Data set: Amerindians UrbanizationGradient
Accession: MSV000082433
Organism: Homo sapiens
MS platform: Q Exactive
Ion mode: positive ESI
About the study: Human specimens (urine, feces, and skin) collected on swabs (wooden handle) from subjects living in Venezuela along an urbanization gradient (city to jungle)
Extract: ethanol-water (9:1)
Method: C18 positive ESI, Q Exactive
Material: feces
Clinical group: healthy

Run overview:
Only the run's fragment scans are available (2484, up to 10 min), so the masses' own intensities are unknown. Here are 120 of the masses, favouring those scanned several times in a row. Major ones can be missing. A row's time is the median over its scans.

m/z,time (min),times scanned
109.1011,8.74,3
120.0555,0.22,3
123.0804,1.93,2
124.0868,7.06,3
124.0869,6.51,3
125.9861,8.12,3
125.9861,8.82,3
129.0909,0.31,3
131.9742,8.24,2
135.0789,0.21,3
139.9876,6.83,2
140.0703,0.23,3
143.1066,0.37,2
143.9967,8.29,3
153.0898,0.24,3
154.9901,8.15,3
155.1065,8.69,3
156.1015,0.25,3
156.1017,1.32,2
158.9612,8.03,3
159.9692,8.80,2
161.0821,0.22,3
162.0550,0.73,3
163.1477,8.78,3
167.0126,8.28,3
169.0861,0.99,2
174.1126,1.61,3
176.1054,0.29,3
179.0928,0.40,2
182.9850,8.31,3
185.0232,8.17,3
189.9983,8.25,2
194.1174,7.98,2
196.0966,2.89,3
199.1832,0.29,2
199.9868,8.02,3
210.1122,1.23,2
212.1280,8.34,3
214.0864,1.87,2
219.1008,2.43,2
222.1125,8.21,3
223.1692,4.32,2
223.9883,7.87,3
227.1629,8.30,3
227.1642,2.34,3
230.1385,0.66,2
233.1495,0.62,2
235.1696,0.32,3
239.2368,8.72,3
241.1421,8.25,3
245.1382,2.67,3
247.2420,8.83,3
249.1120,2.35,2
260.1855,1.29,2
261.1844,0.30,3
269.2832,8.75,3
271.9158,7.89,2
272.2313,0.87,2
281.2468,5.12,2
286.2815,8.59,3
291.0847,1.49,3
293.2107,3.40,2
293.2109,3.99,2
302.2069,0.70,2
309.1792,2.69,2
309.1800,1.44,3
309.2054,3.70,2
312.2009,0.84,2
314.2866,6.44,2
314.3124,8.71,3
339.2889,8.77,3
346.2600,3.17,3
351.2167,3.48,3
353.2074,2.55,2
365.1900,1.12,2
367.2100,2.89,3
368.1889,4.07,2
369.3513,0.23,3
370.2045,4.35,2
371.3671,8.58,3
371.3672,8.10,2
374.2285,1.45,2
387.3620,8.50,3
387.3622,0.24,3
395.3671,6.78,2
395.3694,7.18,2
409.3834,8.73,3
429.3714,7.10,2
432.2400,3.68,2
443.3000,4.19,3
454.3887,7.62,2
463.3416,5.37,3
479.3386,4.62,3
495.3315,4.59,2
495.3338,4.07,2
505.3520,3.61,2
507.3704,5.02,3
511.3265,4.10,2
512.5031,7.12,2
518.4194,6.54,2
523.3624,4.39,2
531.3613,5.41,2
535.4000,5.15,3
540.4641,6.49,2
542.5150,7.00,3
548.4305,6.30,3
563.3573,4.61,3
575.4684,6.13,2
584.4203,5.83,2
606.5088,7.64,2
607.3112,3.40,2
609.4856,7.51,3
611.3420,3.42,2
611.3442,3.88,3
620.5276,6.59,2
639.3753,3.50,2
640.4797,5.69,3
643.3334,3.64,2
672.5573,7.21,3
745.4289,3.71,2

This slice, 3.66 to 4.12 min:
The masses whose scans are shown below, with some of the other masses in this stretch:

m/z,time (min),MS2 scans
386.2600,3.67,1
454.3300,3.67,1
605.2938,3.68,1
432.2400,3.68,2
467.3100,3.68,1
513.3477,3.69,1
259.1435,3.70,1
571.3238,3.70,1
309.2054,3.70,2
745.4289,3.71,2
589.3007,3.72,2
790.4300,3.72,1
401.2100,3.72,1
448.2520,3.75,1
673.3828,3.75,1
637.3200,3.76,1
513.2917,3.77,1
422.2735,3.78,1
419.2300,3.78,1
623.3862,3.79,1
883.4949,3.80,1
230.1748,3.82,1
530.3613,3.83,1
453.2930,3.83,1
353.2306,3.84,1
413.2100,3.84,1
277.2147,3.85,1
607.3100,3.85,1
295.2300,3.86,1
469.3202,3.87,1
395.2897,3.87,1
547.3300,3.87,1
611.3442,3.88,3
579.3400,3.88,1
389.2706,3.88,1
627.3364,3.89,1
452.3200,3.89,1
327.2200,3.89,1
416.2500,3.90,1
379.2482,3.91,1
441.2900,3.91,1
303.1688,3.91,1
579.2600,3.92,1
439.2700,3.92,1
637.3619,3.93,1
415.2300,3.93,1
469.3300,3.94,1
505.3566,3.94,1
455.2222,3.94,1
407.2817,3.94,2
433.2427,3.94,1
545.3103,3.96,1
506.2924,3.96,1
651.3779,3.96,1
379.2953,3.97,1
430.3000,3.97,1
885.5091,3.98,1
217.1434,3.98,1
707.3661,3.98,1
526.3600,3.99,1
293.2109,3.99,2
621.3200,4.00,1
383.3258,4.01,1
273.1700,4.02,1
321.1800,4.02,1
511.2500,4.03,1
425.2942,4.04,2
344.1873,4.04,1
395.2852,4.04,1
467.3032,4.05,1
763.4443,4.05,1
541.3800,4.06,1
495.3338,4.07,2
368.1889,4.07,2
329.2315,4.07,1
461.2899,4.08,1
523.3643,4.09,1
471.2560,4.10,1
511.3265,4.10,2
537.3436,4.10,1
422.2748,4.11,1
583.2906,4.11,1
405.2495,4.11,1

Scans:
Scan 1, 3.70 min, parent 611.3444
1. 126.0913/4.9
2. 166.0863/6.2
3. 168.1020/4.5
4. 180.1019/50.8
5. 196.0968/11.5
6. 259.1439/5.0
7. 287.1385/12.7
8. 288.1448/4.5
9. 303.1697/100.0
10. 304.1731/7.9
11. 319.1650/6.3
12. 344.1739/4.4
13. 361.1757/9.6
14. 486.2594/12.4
C33H47N4O7+; most likely C33H46N4O7 as [M+H]+. No structure assigned. Class: Tetrapyrroles and derivatives.
Assigned peaks:
126.0913 C7H12NO+
166.0863 C9H12NO2+
168.1020 C9H14NO2+
180.1019 C10H14NO2+
196.0968 C10H14NO3+
259.1439 C15H19N2O2+
287.1385 C16H19N2O3+
303.1697 C17H23N2O3+
319.1650 C17H23N2O4+
344.1739 C22H22N3O+
361.1757 C19H25N2O5+
486.2594 C26H36N3O6+

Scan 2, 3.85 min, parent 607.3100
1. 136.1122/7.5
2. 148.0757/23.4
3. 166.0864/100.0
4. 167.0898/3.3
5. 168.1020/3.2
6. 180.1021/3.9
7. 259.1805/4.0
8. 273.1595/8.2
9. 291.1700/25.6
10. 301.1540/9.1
The ion is C33H43N4O7+. Class: Tetrapyrroles and derivatives.
Assigned peaks:
136.1122 C9H14N+
148.0757 C9H10NO+
166.0864 C9H12NO2+
259.1805 C16H23N2O+
273.1595 C16H21N2O2+
291.1700 C16H23N2O3+
301.1540 C17H21N2O3+

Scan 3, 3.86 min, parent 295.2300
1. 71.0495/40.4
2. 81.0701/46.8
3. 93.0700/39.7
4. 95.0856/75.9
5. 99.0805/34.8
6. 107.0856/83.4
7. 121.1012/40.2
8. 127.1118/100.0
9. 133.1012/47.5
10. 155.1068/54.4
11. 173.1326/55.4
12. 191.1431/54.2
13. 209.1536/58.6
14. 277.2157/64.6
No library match. No formula scored well. Small ions: 95.0856 C7H11+, 93.0700 C7H9+, 81.0701 C6H9+.

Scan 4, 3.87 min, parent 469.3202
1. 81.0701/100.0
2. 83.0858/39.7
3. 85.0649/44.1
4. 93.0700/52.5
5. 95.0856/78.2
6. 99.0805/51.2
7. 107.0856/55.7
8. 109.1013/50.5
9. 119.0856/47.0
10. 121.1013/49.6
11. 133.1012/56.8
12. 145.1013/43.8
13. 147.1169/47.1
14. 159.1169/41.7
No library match. Ranked ion formulas (unconfirmed): C32H41N2O+, score 0.15. Small ions: 159.1169 C12H15+, 147.1169 C11H15+, 145.1013 C11H13+, 119.0856 C9H11+, 109.1013 C8H13+, 107.0856 C8H11+, 95.0856 C7H11+, 93.0700 C7H9+, 83.0858 C6H11+, 81.0701 C6H9+.

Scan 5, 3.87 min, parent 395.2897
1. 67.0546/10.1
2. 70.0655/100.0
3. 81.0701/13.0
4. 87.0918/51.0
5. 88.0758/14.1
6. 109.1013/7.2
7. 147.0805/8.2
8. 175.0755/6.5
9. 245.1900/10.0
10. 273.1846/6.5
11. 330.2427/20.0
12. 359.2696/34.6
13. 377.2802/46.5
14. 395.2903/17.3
C22H39N2O4+; most likely C22H38N2O4 as [M+H]+. No structure assigned.
Assigned peaks:
67.0546 C5H7+
70.0655 C4H8N+
81.0701 C6H9+
87.0918 C4H11N2+
88.0758 C4H10NO+
109.1013 C8H13+
147.0805 C10H11O+
175.0755 C11H11O2+
245.1900 C17H25O+
330.2427 C21H32NO2+
359.2696 C22H35N2O2+ loss of 2 H2O
377.2802 C22H37N2O3+ loss of H2O
395.2903 C22H39N2O4+ precursor

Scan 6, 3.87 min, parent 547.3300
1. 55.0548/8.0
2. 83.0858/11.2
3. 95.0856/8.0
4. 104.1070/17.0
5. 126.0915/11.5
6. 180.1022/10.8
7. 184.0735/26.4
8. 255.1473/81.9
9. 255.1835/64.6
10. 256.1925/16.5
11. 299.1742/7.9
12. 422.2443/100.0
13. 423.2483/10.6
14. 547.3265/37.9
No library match. No formula scored well. Small ions: 104.1070 C5H14NO+, 95.0856 C7H11+, 83.0858 C6H11+, 55.0548 C4H7+.

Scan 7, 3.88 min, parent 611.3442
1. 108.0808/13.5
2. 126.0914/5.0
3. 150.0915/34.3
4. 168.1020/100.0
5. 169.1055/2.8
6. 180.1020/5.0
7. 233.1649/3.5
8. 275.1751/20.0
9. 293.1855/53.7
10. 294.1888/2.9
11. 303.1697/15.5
Ion formula probably C33H47N4O7+. Class: Tetrapyrroles and derivatives.
Assigned peaks:
108.0808 C7H10N+
126.0914 C7H12NO+
150.0915 C9H12NO+
168.1020 C9H14NO2+
180.1020 C10H14NO2+
275.1751 C16H23N2O2+
293.1855 C16H25N2O3+
303.1697 C17H23N2O3+

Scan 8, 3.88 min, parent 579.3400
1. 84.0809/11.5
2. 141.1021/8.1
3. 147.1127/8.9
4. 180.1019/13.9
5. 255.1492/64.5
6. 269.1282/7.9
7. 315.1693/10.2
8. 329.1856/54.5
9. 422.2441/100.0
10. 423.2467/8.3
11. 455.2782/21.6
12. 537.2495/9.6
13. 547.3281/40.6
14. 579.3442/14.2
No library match. No formula scored well. Small ions: 84.0809 C5H10N+.

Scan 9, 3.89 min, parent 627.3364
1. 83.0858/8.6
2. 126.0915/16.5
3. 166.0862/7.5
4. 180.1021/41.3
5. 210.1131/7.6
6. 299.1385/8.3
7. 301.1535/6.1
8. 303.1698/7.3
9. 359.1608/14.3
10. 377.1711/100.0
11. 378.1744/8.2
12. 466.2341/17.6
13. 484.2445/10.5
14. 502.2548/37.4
Ion formula probably C33H47N4O8+.
Assigned peaks:
83.0858 C6H11+
126.0915 C7H12NO+
166.0862 C9H12NO2+
180.1021 C10H14NO2+
210.1131 C11H16NO3+
299.1385 C17H19N2O3+
301.1535 C17H21N2O3+
303.1698 C17H23N2O3+
359.1608 C19H23N2O5+
377.1711 C19H25N2O6+
502.2548 C26H36N3O7+

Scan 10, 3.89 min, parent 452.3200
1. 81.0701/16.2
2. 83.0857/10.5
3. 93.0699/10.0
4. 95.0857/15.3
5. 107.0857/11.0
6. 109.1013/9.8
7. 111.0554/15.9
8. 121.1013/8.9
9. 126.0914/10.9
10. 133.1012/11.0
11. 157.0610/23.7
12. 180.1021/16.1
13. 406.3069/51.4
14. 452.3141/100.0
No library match. No formula scored well. Small ions: 111.0554 C5H7N2O+, 109.1013 C8H13+, 107.0857 C8H11+, 95.0857 C7H11+, 93.0699 C7H9+, 83.0857 C6H11+, 81.0701 C6H9+.

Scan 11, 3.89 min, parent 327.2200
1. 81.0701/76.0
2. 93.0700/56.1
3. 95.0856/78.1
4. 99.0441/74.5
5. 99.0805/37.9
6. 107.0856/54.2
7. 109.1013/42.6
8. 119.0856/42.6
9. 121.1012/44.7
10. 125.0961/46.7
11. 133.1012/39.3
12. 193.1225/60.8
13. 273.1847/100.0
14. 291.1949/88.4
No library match. No formula scored well. Small ions: 119.0856 C9H11+, 109.1013 C8H13+, 107.0856 C8H11+, 95.0856 C7H11+, 93.0700 C7H9+, 81.0701 C6H9+.

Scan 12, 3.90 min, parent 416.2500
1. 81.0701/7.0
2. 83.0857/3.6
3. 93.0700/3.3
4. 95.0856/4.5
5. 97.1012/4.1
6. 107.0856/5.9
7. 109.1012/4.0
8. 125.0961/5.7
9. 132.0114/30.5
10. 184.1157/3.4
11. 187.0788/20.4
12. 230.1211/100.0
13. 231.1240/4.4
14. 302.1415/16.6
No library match. No formula scored well. Small ions: 107.0856 C8H11+, 81.0701 C6H9+.

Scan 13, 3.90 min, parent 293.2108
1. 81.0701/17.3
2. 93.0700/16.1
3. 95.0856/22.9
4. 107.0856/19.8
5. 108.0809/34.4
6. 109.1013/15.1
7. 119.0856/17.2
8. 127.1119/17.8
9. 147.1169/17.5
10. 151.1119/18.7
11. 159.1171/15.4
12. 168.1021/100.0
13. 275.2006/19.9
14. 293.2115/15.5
The ion is C18H29O3+.
Assigned peaks:
81.0701 C6H9+
93.0700 C7H9+
95.0856 C7H11+
107.0856 C8H11+
109.1013 C8H13+
119.0856 C9H11+
127.1119 C8H15O+
147.1169 C11H15+
151.1119 C10H15O+
159.1171 C12H15+
275.2006 C18H27O2+ loss of H2O
293.2115 C18H29O3+ precursor

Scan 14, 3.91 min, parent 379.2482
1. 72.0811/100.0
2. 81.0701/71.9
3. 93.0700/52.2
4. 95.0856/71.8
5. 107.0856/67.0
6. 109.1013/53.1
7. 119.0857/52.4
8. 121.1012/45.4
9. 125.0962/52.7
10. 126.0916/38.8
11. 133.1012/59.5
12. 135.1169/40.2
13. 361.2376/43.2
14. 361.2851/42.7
C22H35O5+; most likely C22H34O5 as [M+H]+. No structure assigned. Class: Prenol lipids.
Assigned peaks:
81.0701 C6H9+
93.0700 C7H9+
95.0856 C7H11+
107.0856 C8H11+
109.1013 C8H13+
119.0857 C9H11+
125.0962 C8H13O+
361.2376 C22H33O4+ loss of H2O

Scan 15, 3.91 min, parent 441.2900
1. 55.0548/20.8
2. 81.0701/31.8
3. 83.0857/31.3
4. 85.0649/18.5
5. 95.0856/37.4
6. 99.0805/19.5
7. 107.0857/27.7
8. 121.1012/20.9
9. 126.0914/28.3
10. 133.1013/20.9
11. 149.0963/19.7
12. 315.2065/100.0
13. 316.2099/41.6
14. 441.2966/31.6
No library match. No formula scored well. Small ions: 107.0857 C8H11+, 95.0856 C7H11+, 83.0857 C6H11+, 81.0701 C6H9+, 55.0548 C4H7+.

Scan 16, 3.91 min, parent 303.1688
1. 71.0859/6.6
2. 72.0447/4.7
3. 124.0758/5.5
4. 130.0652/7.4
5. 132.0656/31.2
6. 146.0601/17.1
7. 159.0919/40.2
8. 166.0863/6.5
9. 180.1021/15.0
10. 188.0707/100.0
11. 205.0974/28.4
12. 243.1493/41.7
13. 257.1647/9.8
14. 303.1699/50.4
The ion is C17H23N2O3+.
Assigned peaks:
71.0859 C5H11+
72.0447 C3H6NO+
124.0758 C7H10NO+
130.0652 C9H8N+
132.0656 C5H10NO3+
146.0601 C9H8NO+
159.0919 C10H11N2+
166.0863 C9H12NO2+
180.1021 C10H14NO2+
188.0707 C11H10NO2+
205.0974 C11H13N2O2+ loss of C6H10O
243.1493 C15H19N2O+ loss of C2H4O2
257.1647 C16H21N2O+ loss of CH2O2
303.1699 C17H23N2O3+ precursor

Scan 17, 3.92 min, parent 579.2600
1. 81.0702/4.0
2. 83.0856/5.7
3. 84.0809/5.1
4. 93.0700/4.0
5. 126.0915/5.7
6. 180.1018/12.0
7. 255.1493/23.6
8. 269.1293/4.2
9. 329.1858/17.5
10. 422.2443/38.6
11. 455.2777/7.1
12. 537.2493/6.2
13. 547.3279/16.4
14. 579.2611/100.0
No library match. No formula scored well. Neutral losses: C2H2O to 537.2493. Small ions: 93.0700 C7H9+, 84.0809 C5H10N+, 83.0856 C6H11+, 81.0702 C6H9+.

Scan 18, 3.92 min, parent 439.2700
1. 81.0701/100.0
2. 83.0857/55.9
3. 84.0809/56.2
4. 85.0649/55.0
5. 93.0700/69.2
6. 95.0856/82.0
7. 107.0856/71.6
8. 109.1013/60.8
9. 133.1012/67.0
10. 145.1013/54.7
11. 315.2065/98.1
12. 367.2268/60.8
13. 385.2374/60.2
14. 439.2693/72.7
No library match. Ranked ion formulas (unconfirmed): C25H35N4O3+, score 0.14. Neutral losses: 3 H2O to 385.2374. Small ions: 145.1013 C11H13+, 109.1013 C8H13+, 107.0856 C8H11+, 95.0856 C7H11+, 93.0700 C7H9+, 84.0809 C5H10N+, 83.0857 C6H11+, 81.0701 C6H9+.

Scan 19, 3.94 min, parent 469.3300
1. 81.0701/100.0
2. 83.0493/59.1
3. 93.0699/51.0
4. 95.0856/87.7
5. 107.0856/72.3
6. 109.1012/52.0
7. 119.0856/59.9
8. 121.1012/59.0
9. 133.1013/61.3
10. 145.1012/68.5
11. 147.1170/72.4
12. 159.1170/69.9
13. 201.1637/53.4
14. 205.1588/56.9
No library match. No formula scored well. Small ions: 159.1170 C12H15+, 147.1170 C11H15+, 145.1012 C11H13+, 119.0856 C9H11+, 109.1012 C8H13+, 107.0856 C8H11+, 95.0856 C7H11+, 93.0699 C7H9+, 81.0701 C6H9+.

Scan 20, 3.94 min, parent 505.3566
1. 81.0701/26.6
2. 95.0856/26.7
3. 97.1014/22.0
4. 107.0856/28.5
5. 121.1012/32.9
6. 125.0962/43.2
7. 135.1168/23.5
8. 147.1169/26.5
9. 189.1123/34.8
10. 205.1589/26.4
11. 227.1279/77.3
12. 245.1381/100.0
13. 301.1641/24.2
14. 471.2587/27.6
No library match. No formula scored well. Small ions: 147.1169 C11H15+, 107.0856 C8H11+, 97.1014 C7H13+, 95.0856 C7H11+, 81.0701 C6H9+.

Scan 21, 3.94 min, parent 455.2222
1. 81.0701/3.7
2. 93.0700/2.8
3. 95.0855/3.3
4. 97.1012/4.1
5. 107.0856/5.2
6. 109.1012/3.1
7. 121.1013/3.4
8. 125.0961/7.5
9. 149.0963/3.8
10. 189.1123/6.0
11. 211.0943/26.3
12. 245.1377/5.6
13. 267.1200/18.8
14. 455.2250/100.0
Ion formula probably C21H36NaO9+.
Assigned peaks:
81.0701 C6H9+
93.0700 C7H9+
95.0855 C7H11+
97.1012 C7H13+
107.0856 C8H11+
109.1012 C8H13+
125.0961 C8H13O+
149.0963 C10H13O+
189.1123 C9H17O4+
211.0943 C9H16NaO4+
267.1200 C12H20NaO5+
455.2250 C21H36NaO9+ precursor

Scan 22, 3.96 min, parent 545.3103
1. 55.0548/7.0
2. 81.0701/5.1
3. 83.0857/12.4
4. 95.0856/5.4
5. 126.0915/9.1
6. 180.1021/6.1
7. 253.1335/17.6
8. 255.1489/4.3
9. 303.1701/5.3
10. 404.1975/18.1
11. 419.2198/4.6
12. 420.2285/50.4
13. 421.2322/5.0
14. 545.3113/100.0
Ion formula probably C32H41N4O4+. This scan alone may not settle the call.
Assigned peaks:
55.0548 C4H7+
81.0701 C6H9+
83.0857 C6H11+
95.0856 C7H11+
126.0915 C7H12NO+
180.1021 C10H14NO2+
253.1335 C16H17N2O+
255.1489 C16H19N2O+
303.1701 C17H23N2O3+
404.1975 C24H26N3O3+
419.2198 C27H31O4+
420.2285 C25H30N3O3+
545.3113 C32H41N4O4+ precursor

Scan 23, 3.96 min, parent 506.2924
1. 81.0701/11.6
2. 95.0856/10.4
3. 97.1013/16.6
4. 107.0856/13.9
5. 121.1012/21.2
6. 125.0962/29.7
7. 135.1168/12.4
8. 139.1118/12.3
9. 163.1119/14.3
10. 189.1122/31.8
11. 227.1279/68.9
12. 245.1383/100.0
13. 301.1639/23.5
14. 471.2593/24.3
Ion formula probably C24H44NO10+. This scan alone may not settle the call.
Assigned peaks:
81.0701 C6H9+
95.0856 C7H11+
97.1013 C7H13+
107.0856 C8H11+
125.0962 C8H13O+
139.1118 C9H15O+
163.1119 C11H15O+
189.1122 C9H17O4+
227.1279 C12H19O4+
245.1383 C12H21O5+
301.1639 C15H25O6+
471.2593 C24H39O9+ loss of H2O + NH3

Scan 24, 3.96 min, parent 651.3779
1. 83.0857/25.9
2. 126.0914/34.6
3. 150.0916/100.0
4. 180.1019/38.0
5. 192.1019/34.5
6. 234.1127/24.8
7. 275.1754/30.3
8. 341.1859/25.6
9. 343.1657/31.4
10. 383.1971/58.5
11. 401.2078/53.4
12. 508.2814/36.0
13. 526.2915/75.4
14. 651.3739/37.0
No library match. No formula scored well. Small ions: 83.0857 C6H11+.

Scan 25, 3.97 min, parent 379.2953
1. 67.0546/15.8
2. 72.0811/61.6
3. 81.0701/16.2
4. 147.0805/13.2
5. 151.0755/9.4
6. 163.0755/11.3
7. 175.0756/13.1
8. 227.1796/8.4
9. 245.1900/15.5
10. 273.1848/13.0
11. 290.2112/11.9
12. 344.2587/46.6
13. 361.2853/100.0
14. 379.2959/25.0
C22H39N2O3+; most likely C22H38N2O3 as [M+H]+. No structure assigned.
Assigned peaks:
67.0546 C5H7+
72.0811 C4H10N+
81.0701 C6H9+
147.0805 C10H11O+
151.0755 C9H11O2+
163.0755 C10H11O2+
175.0756 C11H11O2+
245.1900 C17H25O+
290.2112 C18H28NO2+ loss of C4H11NO
344.2587 C22H34NO2+ loss of H2O + NH3
361.2853 C22H37N2O2+ loss of H2O
379.2959 C22H39N2O3+ precursor

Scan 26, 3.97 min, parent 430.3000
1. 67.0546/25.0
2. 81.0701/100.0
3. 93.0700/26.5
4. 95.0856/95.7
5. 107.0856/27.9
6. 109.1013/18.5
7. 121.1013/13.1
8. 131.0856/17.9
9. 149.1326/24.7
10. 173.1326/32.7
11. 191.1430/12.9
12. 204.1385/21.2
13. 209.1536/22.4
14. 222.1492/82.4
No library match. Ranked ion formulas (unconfirmed): C23H44NO4S+, score 0.09. Small ions: 173.1326 C13H17+, 149.1326 C11H17+, 131.0856 C10H11+, 109.1013 C8H13+, 107.0856 C8H11+, 95.0856 C7H11+, 93.0700 C7H9+, 81.0701 C6H9+, 67.0546 C5H7+.

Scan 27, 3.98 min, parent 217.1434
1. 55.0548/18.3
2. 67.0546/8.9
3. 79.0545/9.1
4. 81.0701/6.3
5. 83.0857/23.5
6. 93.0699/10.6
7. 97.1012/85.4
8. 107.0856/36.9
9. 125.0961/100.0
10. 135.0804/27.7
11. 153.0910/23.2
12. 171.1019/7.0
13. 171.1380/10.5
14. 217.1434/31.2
Tentatively azelaic acid monoethyl ester, CCOC(=O)CCCCCCCC(=O)O (C11H20O4, [M+H]+).
Candidates for C11H20O4 [M+H]+, with the chance of each:
azelaic acid monoethyl ester, CCOC(=O)CCCCCCCC(=O)O 55%
Undecanedioic acid, O=C(O)CCCCCCCCCC(=O)O 3%
other 42%
Assigned peaks:
55.0548 C4H7+
67.0546 C5H7+
79.0545 C6H7+
81.0701 C6H9+
83.0857 C6H11+
93.0699 C7H9+
97.1012 C7H13+
107.0856 C8H11+
125.0961 C8H13O+ loss of C3H8O3
135.0804 C9H11O+
153.0910 C9H13O2+
171.1019 C9H15O3+ loss of C2H6O
171.1380 C10H19O2+ loss of CH2O2
217.1434 C11H21O4+ precursor

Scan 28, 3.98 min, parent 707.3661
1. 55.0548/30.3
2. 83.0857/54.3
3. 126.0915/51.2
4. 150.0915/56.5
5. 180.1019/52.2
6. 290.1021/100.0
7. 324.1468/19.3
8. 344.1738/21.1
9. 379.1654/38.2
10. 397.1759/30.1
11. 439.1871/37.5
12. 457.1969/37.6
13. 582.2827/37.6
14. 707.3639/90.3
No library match. No formula scored well. Small ions: 83.0857 C6H11+, 55.0548 C4H7+.

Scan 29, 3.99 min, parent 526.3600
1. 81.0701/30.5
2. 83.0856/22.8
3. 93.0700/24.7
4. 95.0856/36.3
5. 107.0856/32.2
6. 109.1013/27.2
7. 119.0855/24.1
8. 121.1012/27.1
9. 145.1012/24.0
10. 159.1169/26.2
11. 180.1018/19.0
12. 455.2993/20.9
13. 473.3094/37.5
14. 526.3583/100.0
Ion formula probably C29H52NO5S+. This scan alone may not settle the call.
Assigned peaks:
81.0701 C6H9+
83.0856 C6H11+
93.0700 C7H9+
95.0856 C7H11+
107.0856 C8H11+
109.1013 C8H13+
119.0855 C9H11+
145.1012 C11H13+
159.1169 C12H15+
180.1018 C10H14NO2+
455.2993 C29H43O2S+
473.3094 C29H45O3S+ loss of 2 H2O + NH3
526.3583 C29H52NO5S+ precursor

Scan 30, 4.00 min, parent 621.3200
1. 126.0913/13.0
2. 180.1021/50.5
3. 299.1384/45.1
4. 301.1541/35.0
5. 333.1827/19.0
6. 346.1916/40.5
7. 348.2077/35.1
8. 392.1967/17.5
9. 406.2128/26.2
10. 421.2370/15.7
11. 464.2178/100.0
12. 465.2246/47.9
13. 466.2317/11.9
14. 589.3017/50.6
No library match. No formula scored well.

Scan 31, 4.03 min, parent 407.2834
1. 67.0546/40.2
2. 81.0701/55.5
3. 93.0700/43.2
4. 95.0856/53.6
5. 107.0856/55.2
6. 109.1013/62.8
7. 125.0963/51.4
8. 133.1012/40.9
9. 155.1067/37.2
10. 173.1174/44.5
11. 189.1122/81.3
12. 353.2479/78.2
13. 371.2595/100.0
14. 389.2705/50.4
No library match. No formula scored well. Small ions: 109.1013 C8H13+, 107.0856 C8H11+, 95.0856 C7H11+, 93.0700 C7H9+, 81.0701 C6H9+, 67.0546 C5H7+.

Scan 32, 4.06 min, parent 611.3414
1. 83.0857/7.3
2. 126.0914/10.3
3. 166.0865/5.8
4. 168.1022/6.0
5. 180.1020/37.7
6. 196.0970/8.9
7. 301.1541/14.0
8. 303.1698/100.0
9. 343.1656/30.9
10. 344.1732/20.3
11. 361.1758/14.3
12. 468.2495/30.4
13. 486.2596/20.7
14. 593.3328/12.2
C33H47N4O7+; most likely C33H46N4O7 as [M+H]+. No structure assigned. Class: Tetrapyrroles and derivatives.
Assigned peaks:
83.0857 C6H11+
126.0914 C7H12NO+
166.0865 C9H12NO2+
168.1022 C9H14NO2+
180.1020 C10H14NO2+
196.0970 C10H14NO3+
301.1541 C17H21N2O3+
303.1698 C17H23N2O3+
343.1656 C19H23N2O4+
361.1758 C19H25N2O5+
468.2495 C26H34N3O5+
486.2596 C26H36N3O6+
593.3328 C33H45N4O6+ loss of H2O

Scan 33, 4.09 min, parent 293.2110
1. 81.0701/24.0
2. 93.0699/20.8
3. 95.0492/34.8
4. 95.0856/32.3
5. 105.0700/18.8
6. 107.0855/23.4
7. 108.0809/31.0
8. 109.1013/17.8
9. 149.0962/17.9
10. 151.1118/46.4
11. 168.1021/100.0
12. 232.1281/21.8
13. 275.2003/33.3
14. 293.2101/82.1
The ion is C18H29O3+. Class: Fatty Acyls.
Assigned peaks:
81.0701 C6H9+
93.0699 C7H9+
95.0492 C6H7O+
95.0856 C7H11+
105.0700 C8H9+
107.0855 C8H11+
109.1013 C8H13+
149.0962 C10H13O+
151.1118 C10H15O+
275.2003 C18H27O2+ loss of H2O
293.2101 C18H29O3+ precursor

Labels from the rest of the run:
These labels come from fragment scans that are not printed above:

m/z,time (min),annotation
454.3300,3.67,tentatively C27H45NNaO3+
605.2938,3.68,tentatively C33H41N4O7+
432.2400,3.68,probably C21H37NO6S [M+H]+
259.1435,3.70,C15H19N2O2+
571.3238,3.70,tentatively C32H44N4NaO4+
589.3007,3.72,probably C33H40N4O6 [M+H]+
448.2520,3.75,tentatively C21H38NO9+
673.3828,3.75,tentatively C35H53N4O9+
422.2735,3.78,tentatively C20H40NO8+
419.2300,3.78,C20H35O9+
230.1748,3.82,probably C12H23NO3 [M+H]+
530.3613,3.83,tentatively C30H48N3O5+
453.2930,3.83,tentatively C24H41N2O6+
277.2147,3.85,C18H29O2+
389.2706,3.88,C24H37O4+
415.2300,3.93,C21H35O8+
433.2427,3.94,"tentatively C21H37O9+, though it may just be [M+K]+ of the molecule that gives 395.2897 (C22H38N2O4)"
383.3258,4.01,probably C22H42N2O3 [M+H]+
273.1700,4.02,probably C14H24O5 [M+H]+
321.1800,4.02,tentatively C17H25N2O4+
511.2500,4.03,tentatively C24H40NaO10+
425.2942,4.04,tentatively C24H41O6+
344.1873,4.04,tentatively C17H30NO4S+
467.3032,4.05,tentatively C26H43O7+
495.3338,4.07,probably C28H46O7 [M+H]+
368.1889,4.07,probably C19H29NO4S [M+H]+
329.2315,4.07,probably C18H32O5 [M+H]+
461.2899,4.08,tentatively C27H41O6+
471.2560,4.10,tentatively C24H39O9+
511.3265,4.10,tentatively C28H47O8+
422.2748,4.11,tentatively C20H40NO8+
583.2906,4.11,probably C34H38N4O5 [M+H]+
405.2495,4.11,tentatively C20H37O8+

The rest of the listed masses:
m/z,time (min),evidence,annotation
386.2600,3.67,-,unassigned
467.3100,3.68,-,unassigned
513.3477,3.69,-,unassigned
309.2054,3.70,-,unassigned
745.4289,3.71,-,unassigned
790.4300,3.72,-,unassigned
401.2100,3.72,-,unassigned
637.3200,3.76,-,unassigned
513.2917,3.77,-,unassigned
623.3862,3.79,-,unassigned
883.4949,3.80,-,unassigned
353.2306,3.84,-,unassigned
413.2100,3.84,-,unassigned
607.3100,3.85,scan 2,C33H43N4O7+
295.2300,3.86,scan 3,unassigned
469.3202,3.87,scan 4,unassigned
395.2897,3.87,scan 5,probably C22H38N2O4 [M+H]+
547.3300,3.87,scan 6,unassigned
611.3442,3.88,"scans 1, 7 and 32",probably C33H46N4O7 [M+H]+
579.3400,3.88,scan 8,unassigned
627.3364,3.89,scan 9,tentatively C33H47N4O8+
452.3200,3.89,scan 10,unassigned
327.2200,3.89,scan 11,unassigned
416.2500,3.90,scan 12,unassigned
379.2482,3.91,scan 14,probably C22H34O5 [M+H]+
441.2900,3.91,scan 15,unassigned
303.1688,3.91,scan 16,C17H23N2O3+
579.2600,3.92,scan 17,unassigned
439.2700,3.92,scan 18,unassigned
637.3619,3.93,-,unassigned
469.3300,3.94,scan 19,unassigned
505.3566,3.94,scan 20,unassigned
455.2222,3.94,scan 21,tentatively C21H36NaO9+
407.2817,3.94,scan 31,unassigned
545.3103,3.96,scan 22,tentatively C32H41N4O4+
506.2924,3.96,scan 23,tentatively C24H44NO10+
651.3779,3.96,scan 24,unassigned
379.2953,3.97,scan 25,probably C22H38N2O3 [M+H]+
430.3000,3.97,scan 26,unassigned
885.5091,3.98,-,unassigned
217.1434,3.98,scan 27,"tentatively azelaic acid monoethyl ester, C11H20O4 [M+H]+"
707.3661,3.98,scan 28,unassigned
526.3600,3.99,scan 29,tentatively C29H52NO5S+
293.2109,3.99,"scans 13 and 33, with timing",probably [M+H-2H2O]+ of the molecule that gives 329.2315 (C18H32O5)
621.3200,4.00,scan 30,unassigned
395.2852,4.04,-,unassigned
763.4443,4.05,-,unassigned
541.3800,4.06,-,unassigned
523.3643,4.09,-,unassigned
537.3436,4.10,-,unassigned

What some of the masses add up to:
- At 4.07 min, 2 masses probably come from one molecule, C18H32O5: 329.2315 [M+H]+ and 293.2109 [M+H-2H2O]+.